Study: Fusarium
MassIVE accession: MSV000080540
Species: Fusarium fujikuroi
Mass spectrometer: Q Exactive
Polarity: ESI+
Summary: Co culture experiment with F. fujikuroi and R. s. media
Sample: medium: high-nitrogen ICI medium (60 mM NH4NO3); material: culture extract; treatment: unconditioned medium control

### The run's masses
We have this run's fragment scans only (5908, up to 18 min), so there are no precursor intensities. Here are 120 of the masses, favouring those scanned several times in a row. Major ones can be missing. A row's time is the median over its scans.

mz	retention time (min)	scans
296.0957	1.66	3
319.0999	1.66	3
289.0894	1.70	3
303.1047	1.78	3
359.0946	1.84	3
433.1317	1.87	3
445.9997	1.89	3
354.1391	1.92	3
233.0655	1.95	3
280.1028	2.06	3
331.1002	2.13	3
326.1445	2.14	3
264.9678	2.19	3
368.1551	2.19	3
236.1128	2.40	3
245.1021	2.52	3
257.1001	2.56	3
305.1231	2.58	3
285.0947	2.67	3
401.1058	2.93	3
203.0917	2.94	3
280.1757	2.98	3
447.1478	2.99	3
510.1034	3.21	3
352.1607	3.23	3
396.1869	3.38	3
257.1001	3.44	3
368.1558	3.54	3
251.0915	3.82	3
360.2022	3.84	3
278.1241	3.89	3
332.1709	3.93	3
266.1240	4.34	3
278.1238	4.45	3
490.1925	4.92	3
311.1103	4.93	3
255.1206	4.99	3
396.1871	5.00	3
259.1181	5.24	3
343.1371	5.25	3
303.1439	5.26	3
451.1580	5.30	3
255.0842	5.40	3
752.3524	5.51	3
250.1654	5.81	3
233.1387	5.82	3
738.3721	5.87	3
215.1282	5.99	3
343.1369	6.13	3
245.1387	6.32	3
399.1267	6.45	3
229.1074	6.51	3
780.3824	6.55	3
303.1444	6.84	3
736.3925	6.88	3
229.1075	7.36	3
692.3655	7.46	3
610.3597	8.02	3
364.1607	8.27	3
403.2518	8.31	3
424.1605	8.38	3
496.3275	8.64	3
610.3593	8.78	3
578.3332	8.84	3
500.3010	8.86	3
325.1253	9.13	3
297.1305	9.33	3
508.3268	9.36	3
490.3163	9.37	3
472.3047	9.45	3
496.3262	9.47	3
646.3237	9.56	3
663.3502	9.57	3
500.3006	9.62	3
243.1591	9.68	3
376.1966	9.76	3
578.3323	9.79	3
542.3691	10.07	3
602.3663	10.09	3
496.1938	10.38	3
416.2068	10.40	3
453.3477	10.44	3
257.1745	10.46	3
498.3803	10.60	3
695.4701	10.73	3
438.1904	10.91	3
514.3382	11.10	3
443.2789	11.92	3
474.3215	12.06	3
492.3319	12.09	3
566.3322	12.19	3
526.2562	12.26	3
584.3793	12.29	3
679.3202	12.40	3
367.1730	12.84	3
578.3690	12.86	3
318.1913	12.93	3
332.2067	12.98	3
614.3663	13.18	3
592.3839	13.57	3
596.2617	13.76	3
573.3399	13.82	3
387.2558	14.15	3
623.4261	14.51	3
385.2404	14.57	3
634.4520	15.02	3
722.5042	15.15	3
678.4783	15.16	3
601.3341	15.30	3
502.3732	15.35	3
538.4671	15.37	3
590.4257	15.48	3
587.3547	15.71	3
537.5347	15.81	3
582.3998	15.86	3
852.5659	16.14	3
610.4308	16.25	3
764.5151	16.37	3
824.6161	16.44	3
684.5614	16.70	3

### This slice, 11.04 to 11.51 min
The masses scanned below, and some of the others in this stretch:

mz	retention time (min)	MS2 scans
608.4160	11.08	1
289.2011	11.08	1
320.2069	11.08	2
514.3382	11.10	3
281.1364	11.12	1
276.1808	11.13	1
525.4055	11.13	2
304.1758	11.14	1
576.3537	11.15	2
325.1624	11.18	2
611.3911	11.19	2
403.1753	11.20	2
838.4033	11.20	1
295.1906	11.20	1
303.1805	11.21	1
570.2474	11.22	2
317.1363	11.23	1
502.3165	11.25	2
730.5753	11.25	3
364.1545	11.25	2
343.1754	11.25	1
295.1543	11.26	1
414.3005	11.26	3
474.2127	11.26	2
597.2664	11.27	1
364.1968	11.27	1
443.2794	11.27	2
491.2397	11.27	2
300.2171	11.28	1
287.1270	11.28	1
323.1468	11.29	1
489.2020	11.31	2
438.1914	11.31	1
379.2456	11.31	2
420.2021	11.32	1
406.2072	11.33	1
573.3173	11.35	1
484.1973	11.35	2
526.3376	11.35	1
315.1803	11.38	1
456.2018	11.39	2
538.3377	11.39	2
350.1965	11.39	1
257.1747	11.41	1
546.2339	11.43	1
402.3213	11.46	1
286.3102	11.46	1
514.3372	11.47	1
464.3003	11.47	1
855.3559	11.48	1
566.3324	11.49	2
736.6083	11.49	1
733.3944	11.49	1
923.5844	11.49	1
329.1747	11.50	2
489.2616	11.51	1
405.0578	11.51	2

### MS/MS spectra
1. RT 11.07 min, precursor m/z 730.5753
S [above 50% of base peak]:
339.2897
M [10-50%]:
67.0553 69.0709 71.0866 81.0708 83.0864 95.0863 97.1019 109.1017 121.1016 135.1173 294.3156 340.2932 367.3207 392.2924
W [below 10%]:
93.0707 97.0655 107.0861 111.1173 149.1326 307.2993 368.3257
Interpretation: The ion is C41H81NO7P+. Class: Glycerophospholipids.
Peak assignments: 67.0553 C5H7+ | 69.0709 C5H9+ | 71.0866 C5H11+ | 81.0708 C6H9+ | 83.0864 C6H11+ | 93.0707 C7H9+ | 95.0863 C7H11+ | 97.0655 C6H9O+ | 97.1019 C7H13+ | 107.0861 C8H11+ | 109.1017 C8H13+ | 111.1173 C8H15+ | 121.1016 C9H13+ | 135.1173 C10H15+ | 149.1326 C11H17+ | 294.3156 C20H40N+ | 307.2993 C21H39O+ | 339.2897 C21H39O3+ | 367.3207 C23H43O3+ | 392.2924 C20H43NO4P+

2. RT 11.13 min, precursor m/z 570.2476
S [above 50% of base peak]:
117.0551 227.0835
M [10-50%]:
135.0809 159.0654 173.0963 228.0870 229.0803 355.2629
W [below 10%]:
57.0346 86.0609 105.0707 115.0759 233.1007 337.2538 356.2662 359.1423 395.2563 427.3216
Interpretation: By mass alone: 117.0551 C5H9O3+, 86.0609 C4H8NO+, 57.0346 C3H5O+. Ranked ion formulas (unconfirmed): C26H40N3O9S+, score 0.09. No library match.

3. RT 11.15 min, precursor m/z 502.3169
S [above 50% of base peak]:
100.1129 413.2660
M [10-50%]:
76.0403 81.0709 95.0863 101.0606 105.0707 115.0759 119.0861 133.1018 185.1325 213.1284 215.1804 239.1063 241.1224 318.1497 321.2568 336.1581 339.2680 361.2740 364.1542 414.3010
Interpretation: Tentative composition C29H44NO6+. Another ion of the same compound would help confirm this.
Peak assignments: 76.0403 C2H6NO2+ | 81.0709 C6H9+ | 95.0863 C7H11+ | 100.1129 C6H14N+ | 101.0606 C5H9O2+ | 105.0707 C8H9+ | 115.0759 C6H11O2+ | 119.0861 C9H11+ | 133.1018 C10H13+ | 185.1325 C14H17+ | 213.1284 C15H17O+ | 215.1804 C16H23+ | 239.1063 C16H15O2+ | 241.1224 C16H17O2+ | 336.1581 C18H24O6+• | 339.2680 C24H35O+ (loss of C5H9NO5) | 361.2740 C23H37O3+ (loss of C6H7NO3) | 414.3010 C26H40NO3+ (loss of C3H4O3)

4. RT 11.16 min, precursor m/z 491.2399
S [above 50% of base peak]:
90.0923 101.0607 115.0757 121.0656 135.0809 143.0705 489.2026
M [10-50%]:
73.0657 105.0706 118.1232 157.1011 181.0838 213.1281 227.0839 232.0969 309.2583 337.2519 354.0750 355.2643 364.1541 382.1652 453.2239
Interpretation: C25H35N2O8+; most likely C25H31NO8 as [M+NH4]+. No structure assigned. A better scan would help confirm this.
Peak assignments: 73.0657 C4H9O+ | 90.0923 C4H12NO+ | 101.0607 C5H9O2+ | 105.0706 C8H9+ | 115.0757 C6H11O2+ | 118.1232 C6H16NO+ | 121.0656 C8H9O+ | 135.0809 C9H11O+ | 157.1011 C12H13+ | 213.1281 C15H17O+ | 232.0969 C13H14NO3+ | 309.2583 C23H33+ (loss of C2H2N2O8) | 355.2643 C24H35O2+ (loss of CN2O6) | 364.1541 C22H22NO4+ | 382.1652 C22H24NO5+ | 453.2239 C22H33N2O8+ (loss of C3H2)

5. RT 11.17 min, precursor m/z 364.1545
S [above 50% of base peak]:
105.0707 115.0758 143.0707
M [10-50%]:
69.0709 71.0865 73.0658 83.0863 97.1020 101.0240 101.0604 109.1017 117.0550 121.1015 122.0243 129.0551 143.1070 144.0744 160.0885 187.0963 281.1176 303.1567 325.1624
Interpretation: Tentative composition C22H22NO4+. A better scan would help confirm this.
Peak assignments: 69.0709 C5H9+ | 71.0865 C5H11+ | 73.0658 C4H9O+ | 83.0863 C6H11+ | 97.1020 C7H13+ | 101.0240 C4H5O3+ | 101.0604 C5H9O2+ | 105.0707 C8H9+ | 109.1017 C8H13+ | 115.0758 C6H11O2+ | 117.0550 C5H9O3+ | 121.1015 C9H13+ | 122.0243 C6H4NO2+ | 129.0551 C6H9O3+ | 143.1070 C8H15O2+ | 160.0885 C11H12O+• | 187.0963 C9H15O4+ (loss of C13H7N) | 281.1176 C18H17O3+ (loss of C4H5NO)

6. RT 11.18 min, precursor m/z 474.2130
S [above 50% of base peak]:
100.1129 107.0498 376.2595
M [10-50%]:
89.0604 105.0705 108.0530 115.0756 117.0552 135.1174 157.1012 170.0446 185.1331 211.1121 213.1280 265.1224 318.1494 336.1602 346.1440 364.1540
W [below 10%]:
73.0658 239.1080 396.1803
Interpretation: C25H32NO8+; most likely C25H31NO8 as [M+H]+. No structure assigned. A better scan would help confirm this.
Peak assignments: 73.0658 C4H9O+ | 89.0604 C4H9O2+ | 100.1129 C6H14N+ | 105.0705 C8H9+ | 107.0498 C7H7O+ | 115.0756 C6H11O2+ | 117.0552 C5H9O3+ | 135.1174 C10H15+ | 157.1012 C12H13+ | 170.0446 C7H8NO4+ | 185.1331 C14H17+ | 211.1121 C15H15O+ | 213.1280 C15H17O+ | 239.1080 C16H15O2+ | 265.1224 C18H17O2+ | 336.1602 C21H22NO3+ (loss of C4H10O5) | 346.1440 C22H20NO3+ | 364.1540 C22H22NO4+ | 396.1803 C23H26NO5+ (loss of C2H6O3)

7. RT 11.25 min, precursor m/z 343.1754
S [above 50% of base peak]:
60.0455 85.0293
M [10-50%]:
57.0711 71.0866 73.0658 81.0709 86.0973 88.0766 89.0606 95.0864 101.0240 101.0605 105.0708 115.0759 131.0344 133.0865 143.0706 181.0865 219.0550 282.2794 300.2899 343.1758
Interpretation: By mass alone: 115.0759 C6H11O2+, 105.0708 C8H9+, 101.0605 C5H9O2+, 101.0240 C4H5O3+, 95.0864 C7H11+, 89.0606 C4H9O2+, 88.0766 C4H10NO+, 86.0973 C5H12N+, 85.0293 C4H5O2+, 81.0709 C6H9+, 73.0658 C4H9O+, 71.0866 C5H11+, 60.0455 C2H6NO+. No confident formula. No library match.

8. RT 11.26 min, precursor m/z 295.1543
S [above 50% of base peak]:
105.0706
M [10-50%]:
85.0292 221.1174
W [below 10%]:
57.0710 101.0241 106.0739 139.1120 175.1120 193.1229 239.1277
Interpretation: Tentative composition C16H23O5+.
Peak assignments: 57.0710 C4H9+ | 85.0292 C4H5O2+ | 101.0241 C4H5O3+ (loss of C12H18O2) | 105.0706 C8H9+ (loss of C8H14O5) | 139.1120 C9H15O+ (loss of C7H8O4) | 175.1120 C12H15O+ (loss of C4H8O4) | 193.1229 C12H17O2+ (loss of C4H6O3) | 221.1174 C13H17O3+ (loss of C3H6O2) | 239.1277 C13H19O4+ (loss of C3H4O)

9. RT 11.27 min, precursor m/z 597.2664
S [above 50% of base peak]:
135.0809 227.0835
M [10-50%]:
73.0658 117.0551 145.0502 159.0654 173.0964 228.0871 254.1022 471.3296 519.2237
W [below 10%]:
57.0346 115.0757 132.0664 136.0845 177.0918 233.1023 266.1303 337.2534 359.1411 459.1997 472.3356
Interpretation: Tentative composition C31H42NaO10+.
Peak assignments: 57.0346 C3H5O+ | 73.0658 C4H9O+ | 115.0757 C6H11O2+ | 117.0551 C5H9O3+ | 135.0809 C9H11O+ | 145.0502 C6H9O4+ | 159.0654 C7H11O4+ | 173.0964 C12H13O+ | 177.0918 C11H13O2+ | 233.1023 C10H17O6+ | 459.1997 C23H32NaO8+ (loss of C8H10O2)

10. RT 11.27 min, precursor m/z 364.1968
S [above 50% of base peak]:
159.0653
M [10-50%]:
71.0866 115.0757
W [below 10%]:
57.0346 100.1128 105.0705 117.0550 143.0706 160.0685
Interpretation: Tentative composition C16H30NO8+.
Peak assignments: 57.0346 C3H5O+ | 71.0866 C5H11+ | 100.1128 C6H14N+ | 105.0705 C8H9+ | 115.0757 C6H11O2+ | 117.0550 C5H9O3+ | 159.0653 C7H11O4+

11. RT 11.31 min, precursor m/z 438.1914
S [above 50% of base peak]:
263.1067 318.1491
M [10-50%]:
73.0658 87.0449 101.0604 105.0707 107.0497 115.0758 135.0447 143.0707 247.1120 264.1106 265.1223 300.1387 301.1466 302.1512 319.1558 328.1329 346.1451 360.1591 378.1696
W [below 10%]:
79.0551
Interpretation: C25H28NO6+; most likely C25H27NO6 as [M+H]+. No structure assigned.
Peak assignments: 73.0658 C4H9O+ | 79.0551 C6H7+ | 87.0449 C4H7O2+ | 101.0604 C5H9O2+ | 105.0707 C8H9+ | 107.0497 C7H7O+ | 115.0758 C6H11O2+ | 135.0447 C8H7O2+ | 247.1120 C18H15O+ (loss of C7H13NO5) | 263.1067 C18H15O2+ (loss of C7H13NO4) | 265.1223 C18H17O2+ (loss of C7H11NO4) | 300.1387 C21H18NO+ (loss of C4H10O5) | 301.1466 C21H19NO+• | 318.1491 C21H20NO2+ (loss of C4H8O4) | 319.1558 C18H23O5+ (loss of C7H5NO) | 328.1329 C22H18NO2+ | 346.1451 C22H20NO3+ (loss of C3H8O3) | 360.1591 C23H22NO3+ (loss of C2H6O3) | 378.1696 C23H24NO4+ (loss of C2H4O2)

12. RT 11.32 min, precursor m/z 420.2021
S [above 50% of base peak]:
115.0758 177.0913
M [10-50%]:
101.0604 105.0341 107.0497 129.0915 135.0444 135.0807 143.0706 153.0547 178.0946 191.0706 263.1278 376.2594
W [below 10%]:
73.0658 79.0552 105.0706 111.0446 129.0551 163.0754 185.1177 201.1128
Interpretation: Tentative composition C22H30NO7+.
Peak assignments: 73.0658 C4H9O+ | 79.0552 C6H7+ | 101.0604 C5H9O2+ | 105.0341 C7H5O+ | 105.0706 C8H9+ | 107.0497 C7H7O+ | 111.0446 C6H7O2+ | 115.0758 C6H11O2+ | 129.0551 C6H9O3+ | 129.0915 C7H13O2+ | 135.0444 C8H7O2+ | 135.0807 C9H11O+ | 153.0547 C8H9O3+ | 163.0754 C10H11O2+ | 177.0913 C11H13O2+ | 185.1177 C10H17O3+ | 191.0706 C11H11O3+ | 201.1128 C10H17O4+ | 263.1278 C15H19O4+ (loss of C7H11NO3)

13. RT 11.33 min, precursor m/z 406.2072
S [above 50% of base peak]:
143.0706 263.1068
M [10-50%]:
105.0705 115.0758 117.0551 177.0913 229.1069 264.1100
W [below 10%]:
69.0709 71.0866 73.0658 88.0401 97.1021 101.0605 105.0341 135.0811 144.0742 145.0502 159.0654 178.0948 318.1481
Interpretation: By mass alone: 117.0551 C5H9O3+, 105.0705 C8H9+, 101.0605 C5H9O2+, 97.1021 C7H13+, 88.0401 C3H6NO2+, 73.0658 C4H9O+, 69.0709 C5H9+. No confident formula. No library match.

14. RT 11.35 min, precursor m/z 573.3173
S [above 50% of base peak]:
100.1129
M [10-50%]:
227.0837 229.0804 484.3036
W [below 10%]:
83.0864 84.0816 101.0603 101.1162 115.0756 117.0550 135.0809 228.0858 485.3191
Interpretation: By mass alone: 117.0550 C5H9O3+, 100.1129 C6H14N+, 84.0816 C5H10N+, 83.0864 C6H11+. Ranked ion formulas (unconfirmed): C31H45N2O8+, score 0.10. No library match.

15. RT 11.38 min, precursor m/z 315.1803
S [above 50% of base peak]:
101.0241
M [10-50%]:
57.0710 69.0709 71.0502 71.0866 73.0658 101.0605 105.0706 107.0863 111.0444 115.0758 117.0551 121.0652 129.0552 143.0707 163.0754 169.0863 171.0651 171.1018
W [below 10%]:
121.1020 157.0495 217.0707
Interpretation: Tentative composition C16H27O6+.
Peak assignments: 57.0710 C4H9+ | 69.0709 C5H9+ | 71.0502 C4H7O+ | 71.0866 C5H11+ | 73.0658 C4H9O+ | 101.0241 C4H5O3+ | 101.0605 C5H9O2+ | 105.0706 C8H9+ | 107.0863 C8H11+ | 111.0444 C6H7O2+ | 115.0758 C6H11O2+ | 117.0551 C5H9O3+ (loss of C11H18O3) | 121.0652 C8H9O+ (loss of C8H18O5) | 121.1020 C9H13+ (loss of C7H14O6) | 129.0552 C6H9O3+ (loss of C10H18O3) | 157.0495 C7H9O4+ (loss of C9H18O2) | 163.0754 C10H11O2+ | 169.0863 C9H13O3+ (loss of C7H14O3) | 171.0651 C8H11O4+ (loss of C8H16O2) | 171.1018 C9H15O3+ (loss of C7H12O3) | 217.0707 C9H13O6+ (loss of C7H14)

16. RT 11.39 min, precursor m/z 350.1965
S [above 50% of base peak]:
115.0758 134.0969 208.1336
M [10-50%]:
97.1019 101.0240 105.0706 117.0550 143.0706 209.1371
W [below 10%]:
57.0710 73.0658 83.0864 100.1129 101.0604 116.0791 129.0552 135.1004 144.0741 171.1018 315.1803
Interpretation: Tentative composition C19H28NO5+.
Peak assignments: 57.0710 C4H9+ | 73.0658 C4H9O+ | 83.0864 C6H11+ | 97.1019 C7H13+ | 100.1129 C6H14N+ | 101.0240 C4H5O3+ | 101.0604 C5H9O2+ | 105.0706 C8H9+ | 115.0758 C6H11O2+ | 117.0550 C5H9O3+ | 129.0552 C6H9O3+ | 134.0969 C9H12N+ | 171.1018 C9H15O3+ (loss of C10H13NO2) | 208.1336 C12H18NO2+ (loss of C7H10O3)

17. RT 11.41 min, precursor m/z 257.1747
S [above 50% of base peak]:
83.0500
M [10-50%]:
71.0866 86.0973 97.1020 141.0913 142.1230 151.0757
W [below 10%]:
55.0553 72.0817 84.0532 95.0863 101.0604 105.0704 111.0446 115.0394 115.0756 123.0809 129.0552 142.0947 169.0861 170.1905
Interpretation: By mass alone: 129.0552 C6H9O3+, 115.0394 C5H7O3+, 111.0446 C6H7O2+, 101.0604 C5H9O2+, 97.1020 C7H13+, 95.0863 C7H11+, 86.0973 C5H12N+, 83.0500 C5H7O+, 72.0817 C4H10N+, 71.0866 C5H11+, 55.0553 C4H7+. No confident formula. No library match.

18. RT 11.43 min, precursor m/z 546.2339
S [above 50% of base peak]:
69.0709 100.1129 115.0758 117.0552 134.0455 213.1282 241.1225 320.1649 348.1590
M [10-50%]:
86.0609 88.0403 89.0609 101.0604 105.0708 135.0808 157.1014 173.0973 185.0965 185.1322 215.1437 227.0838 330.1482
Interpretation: Tentative composition C28H36NO10+.
Peak assignments: 69.0709 C5H9+ | 89.0609 C4H9O2+ | 101.0604 C5H9O2+ | 105.0708 C8H9+ | 115.0758 C6H11O2+ | 117.0552 C5H9O3+ | 135.0808 C9H11O+ | 157.1014 C12H13+ | 173.0973 C12H13O+ | 185.0965 C13H13O+ | 185.1322 C14H17+ | 213.1282 C15H17O+ | 215.1437 C15H19O+ | 241.1225 C16H17O2+ | 320.1649 C21H22NO2+ | 330.1482 C19H22O5+• | 348.1590 C22H22NO3+ (loss of C6H14O7)

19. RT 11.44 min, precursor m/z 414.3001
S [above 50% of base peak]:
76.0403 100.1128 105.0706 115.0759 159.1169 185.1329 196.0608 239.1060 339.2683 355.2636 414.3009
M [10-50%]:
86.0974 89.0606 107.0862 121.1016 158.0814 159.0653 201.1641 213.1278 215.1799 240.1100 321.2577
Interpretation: Likely glycodeoxycholic acid, CC(CCC(=O)NCC(=O)O)C1CCC2C3CCC4CC(O)CCC4(C)C3CC(O)C12C or a close isomer (C26H43NO5, [M+H-2H2O]+). Class: Steroids and steroid derivatives.
Peak assignments: 76.0403 C2H6NO2+ | 86.0974 C5H12N+ | 100.1128 C6H14N+ | 105.0706 C8H9+ | 107.0862 C8H11+ | 115.0759 C6H11O2+ | 121.1016 C9H13+ | 158.0814 C7H12NO3+ | 159.1169 C12H15+ | 185.1329 C14H17+ | 201.1641 C15H21+ | 213.1278 C15H17O+ | 215.1799 C16H23+ (loss of C10H17NO3) | 321.2577 C24H33+ (loss of C2H7NO3) | 339.2683 C24H35O+ (loss of C2H5NO2) | 355.2636 C24H35O2+ (loss of C2H5NO) | 414.3009 C26H40NO3+ precursor
Structure candidates, most likely first: glycodeoxycholic acid, CC(CCC(=O)NCC(=O)O)C1CCC2C3CCC4CC(O)CCC4(C)C3CC(O)C12C as [M+H-2H2O]+ 0.45 | CC(CCC(=O)O)C1CCC2C3C(O)CC4CC(OC(=O)CN)CCC4(C)C3CCC12C as [M+H-2H2O]+ 0.08 | CC(CCC(=O)O)C1CCC2C3CCC4CC(OC(=O)CN)CCC4(C)C3CC(O)C12C as [M+H-2H2O]+ 0.07 | Glycoursodeoxycholic acid, CC(CCC(=O)NCC(=O)O)C1CCC2C3C(O)CC4CC(O)CCC4(C)C3CCC12C as [M+H-2H2O]+ 0.06 | CC(CCC(=O)NCC(=O)O)C1CCC2C3CC=C4CC(O)CCC4(C)C3CCC12C as [M+H-H2O]+ 0.06 | not listed 0.28

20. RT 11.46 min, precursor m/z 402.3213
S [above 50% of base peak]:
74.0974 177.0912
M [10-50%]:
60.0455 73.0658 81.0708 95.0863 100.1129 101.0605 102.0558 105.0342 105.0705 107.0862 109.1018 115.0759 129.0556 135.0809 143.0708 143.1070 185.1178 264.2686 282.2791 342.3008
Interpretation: Tentative composition C22H44NO5+.
Peak assignments: 60.0455 C2H6NO+ | 73.0658 C4H9O+ | 74.0974 C4H12N+ | 81.0708 C6H9+ | 95.0863 C7H11+ | 100.1129 C6H14N+ | 101.0605 C5H9O2+ | 102.0558 C4H8NO2+ | 105.0342 C7H5O+ | 105.0705 C8H9+ | 107.0862 C8H11+ | 109.1018 C8H13+ | 115.0759 C6H11O2+ | 129.0556 C6H9O3+ | 135.0809 C9H11O+ | 143.1070 C8H15O2+ | 177.0912 C11H13O2+ | 185.1178 C10H17O3+ | 264.2686 C18H34N+ (loss of C4H10O5) | 282.2791 C18H36NO+ (loss of C4H8O4) | 342.3008 C20H40NO3+ (loss of C2H4O2)

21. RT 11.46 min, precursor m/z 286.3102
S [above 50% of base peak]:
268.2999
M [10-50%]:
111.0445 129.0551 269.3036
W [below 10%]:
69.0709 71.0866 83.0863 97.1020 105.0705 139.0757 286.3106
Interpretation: [M+H]+ of C18H39NO; a weak lead is 1-aminooctadecan-4-ol, CCCCCCCCCCCCCCC(O)CCCN or something close to it.
Peak assignments: 69.0709 C5H9+ | 71.0866 C5H11+ | 83.0863 C6H11+ | 97.1020 C7H13+ | 268.2999 C18H38N+ (loss of H2O) | 286.3106 C18H40NO+ precursor

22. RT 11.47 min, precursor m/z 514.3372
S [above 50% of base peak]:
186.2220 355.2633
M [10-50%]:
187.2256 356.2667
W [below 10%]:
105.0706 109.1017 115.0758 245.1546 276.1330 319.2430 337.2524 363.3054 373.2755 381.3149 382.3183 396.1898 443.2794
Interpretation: Tentative composition C27H48NO8+.
Peak assignments: 105.0706 C8H9+ | 109.1017 C8H13+ | 115.0758 C6H11O2+ | 186.2220 C12H28N+ | 245.1546 C16H21O2+ | 319.2430 C24H31+ | 337.2524 C24H33O+ | 355.2633 C24H35O2+ | 373.2755 C24H37O3+ | 443.2794 C27H39O5+

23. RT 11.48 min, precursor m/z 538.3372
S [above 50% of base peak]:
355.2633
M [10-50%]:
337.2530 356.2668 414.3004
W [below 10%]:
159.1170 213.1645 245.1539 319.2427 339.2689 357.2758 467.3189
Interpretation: Tentative composition C29H48NO8+.
Peak assignments: 159.1170 C12H15+ | 213.1645 C16H21+ | 245.1539 C16H21O2+ | 339.2689 C24H35O+ (loss of C5H13NO7) | 355.2633 C24H35O2+ (loss of C5H13NO6) | 414.3004 C26H40NO3+ (loss of C3H8O5)

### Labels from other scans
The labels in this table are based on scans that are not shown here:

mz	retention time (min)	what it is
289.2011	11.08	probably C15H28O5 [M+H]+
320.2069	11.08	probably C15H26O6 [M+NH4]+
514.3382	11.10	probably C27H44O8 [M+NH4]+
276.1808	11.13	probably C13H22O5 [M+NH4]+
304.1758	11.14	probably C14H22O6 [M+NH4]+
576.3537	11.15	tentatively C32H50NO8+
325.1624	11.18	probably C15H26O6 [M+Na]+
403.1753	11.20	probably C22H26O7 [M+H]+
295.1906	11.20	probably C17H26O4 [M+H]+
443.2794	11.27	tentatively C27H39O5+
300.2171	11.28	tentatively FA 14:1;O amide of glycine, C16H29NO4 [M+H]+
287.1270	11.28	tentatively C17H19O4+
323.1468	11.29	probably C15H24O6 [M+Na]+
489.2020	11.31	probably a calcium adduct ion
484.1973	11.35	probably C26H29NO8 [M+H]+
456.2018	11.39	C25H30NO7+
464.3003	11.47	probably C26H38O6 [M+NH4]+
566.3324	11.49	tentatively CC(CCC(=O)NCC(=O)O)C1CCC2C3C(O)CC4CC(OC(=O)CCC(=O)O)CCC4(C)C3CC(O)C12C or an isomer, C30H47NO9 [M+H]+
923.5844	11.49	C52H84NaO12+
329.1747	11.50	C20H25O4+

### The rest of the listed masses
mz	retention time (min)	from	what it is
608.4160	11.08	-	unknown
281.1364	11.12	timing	probably [M+Na]+ of the molecule that gives 276.1808 (C13H22O5)
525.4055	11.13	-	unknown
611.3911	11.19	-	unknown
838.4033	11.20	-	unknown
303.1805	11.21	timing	probably [M+H]+ of the molecule that gives 325.1624 (C15H26O6)
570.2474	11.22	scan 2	unknown
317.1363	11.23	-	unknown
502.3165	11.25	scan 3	tentatively C29H44NO6+
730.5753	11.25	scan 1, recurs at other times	C41H81NO7P+ (perhaps background, or a peak's tail)
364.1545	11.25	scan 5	tentatively C22H22NO4+
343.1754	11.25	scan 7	unknown
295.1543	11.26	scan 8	tentatively C16H23O5+
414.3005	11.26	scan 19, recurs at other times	likely glycodeoxycholic acid or an isomer, C26H43NO5 [M+H-2H2O]+ (perhaps background, or a peak's tail)
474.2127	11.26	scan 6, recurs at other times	probably C25H31NO8 [M+H]+ (perhaps background, or a peak's tail)
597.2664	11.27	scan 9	tentatively C31H42NaO10+
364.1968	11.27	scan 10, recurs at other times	tentatively C16H30NO8+ (perhaps background, or a peak's tail)
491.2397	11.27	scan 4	probably C25H31NO8 [M+NH4]+
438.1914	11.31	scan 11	probably C25H27NO6 [M+H]+
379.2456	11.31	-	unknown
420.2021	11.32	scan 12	tentatively C22H30NO7+
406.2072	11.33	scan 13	unknown
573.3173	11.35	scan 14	unknown
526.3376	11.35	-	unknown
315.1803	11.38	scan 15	tentatively C16H27O6+
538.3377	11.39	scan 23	tentatively C29H48NO8+
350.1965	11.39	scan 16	tentatively C19H28NO5+
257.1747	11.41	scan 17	unknown
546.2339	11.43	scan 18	tentatively C28H36NO10+
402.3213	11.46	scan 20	tentatively C22H44NO5+
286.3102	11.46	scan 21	tentatively 1-aminooctadecan-4-ol or an isomer, C18H39NO [M+H]+
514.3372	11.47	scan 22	tentatively C27H48NO8+
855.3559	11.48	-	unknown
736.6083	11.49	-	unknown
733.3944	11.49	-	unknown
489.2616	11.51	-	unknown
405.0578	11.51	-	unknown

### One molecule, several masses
- At 11.13 min, 2 masses probably come from one molecule, C13H22O5: 276.1808 [M+NH4]+ and 281.1364 [M+Na]+.
- At 11.18 min, 2 masses probably come from one molecule, C15H26O6: 325.1624 [M+Na]+ and 303.1805 [M+H]+.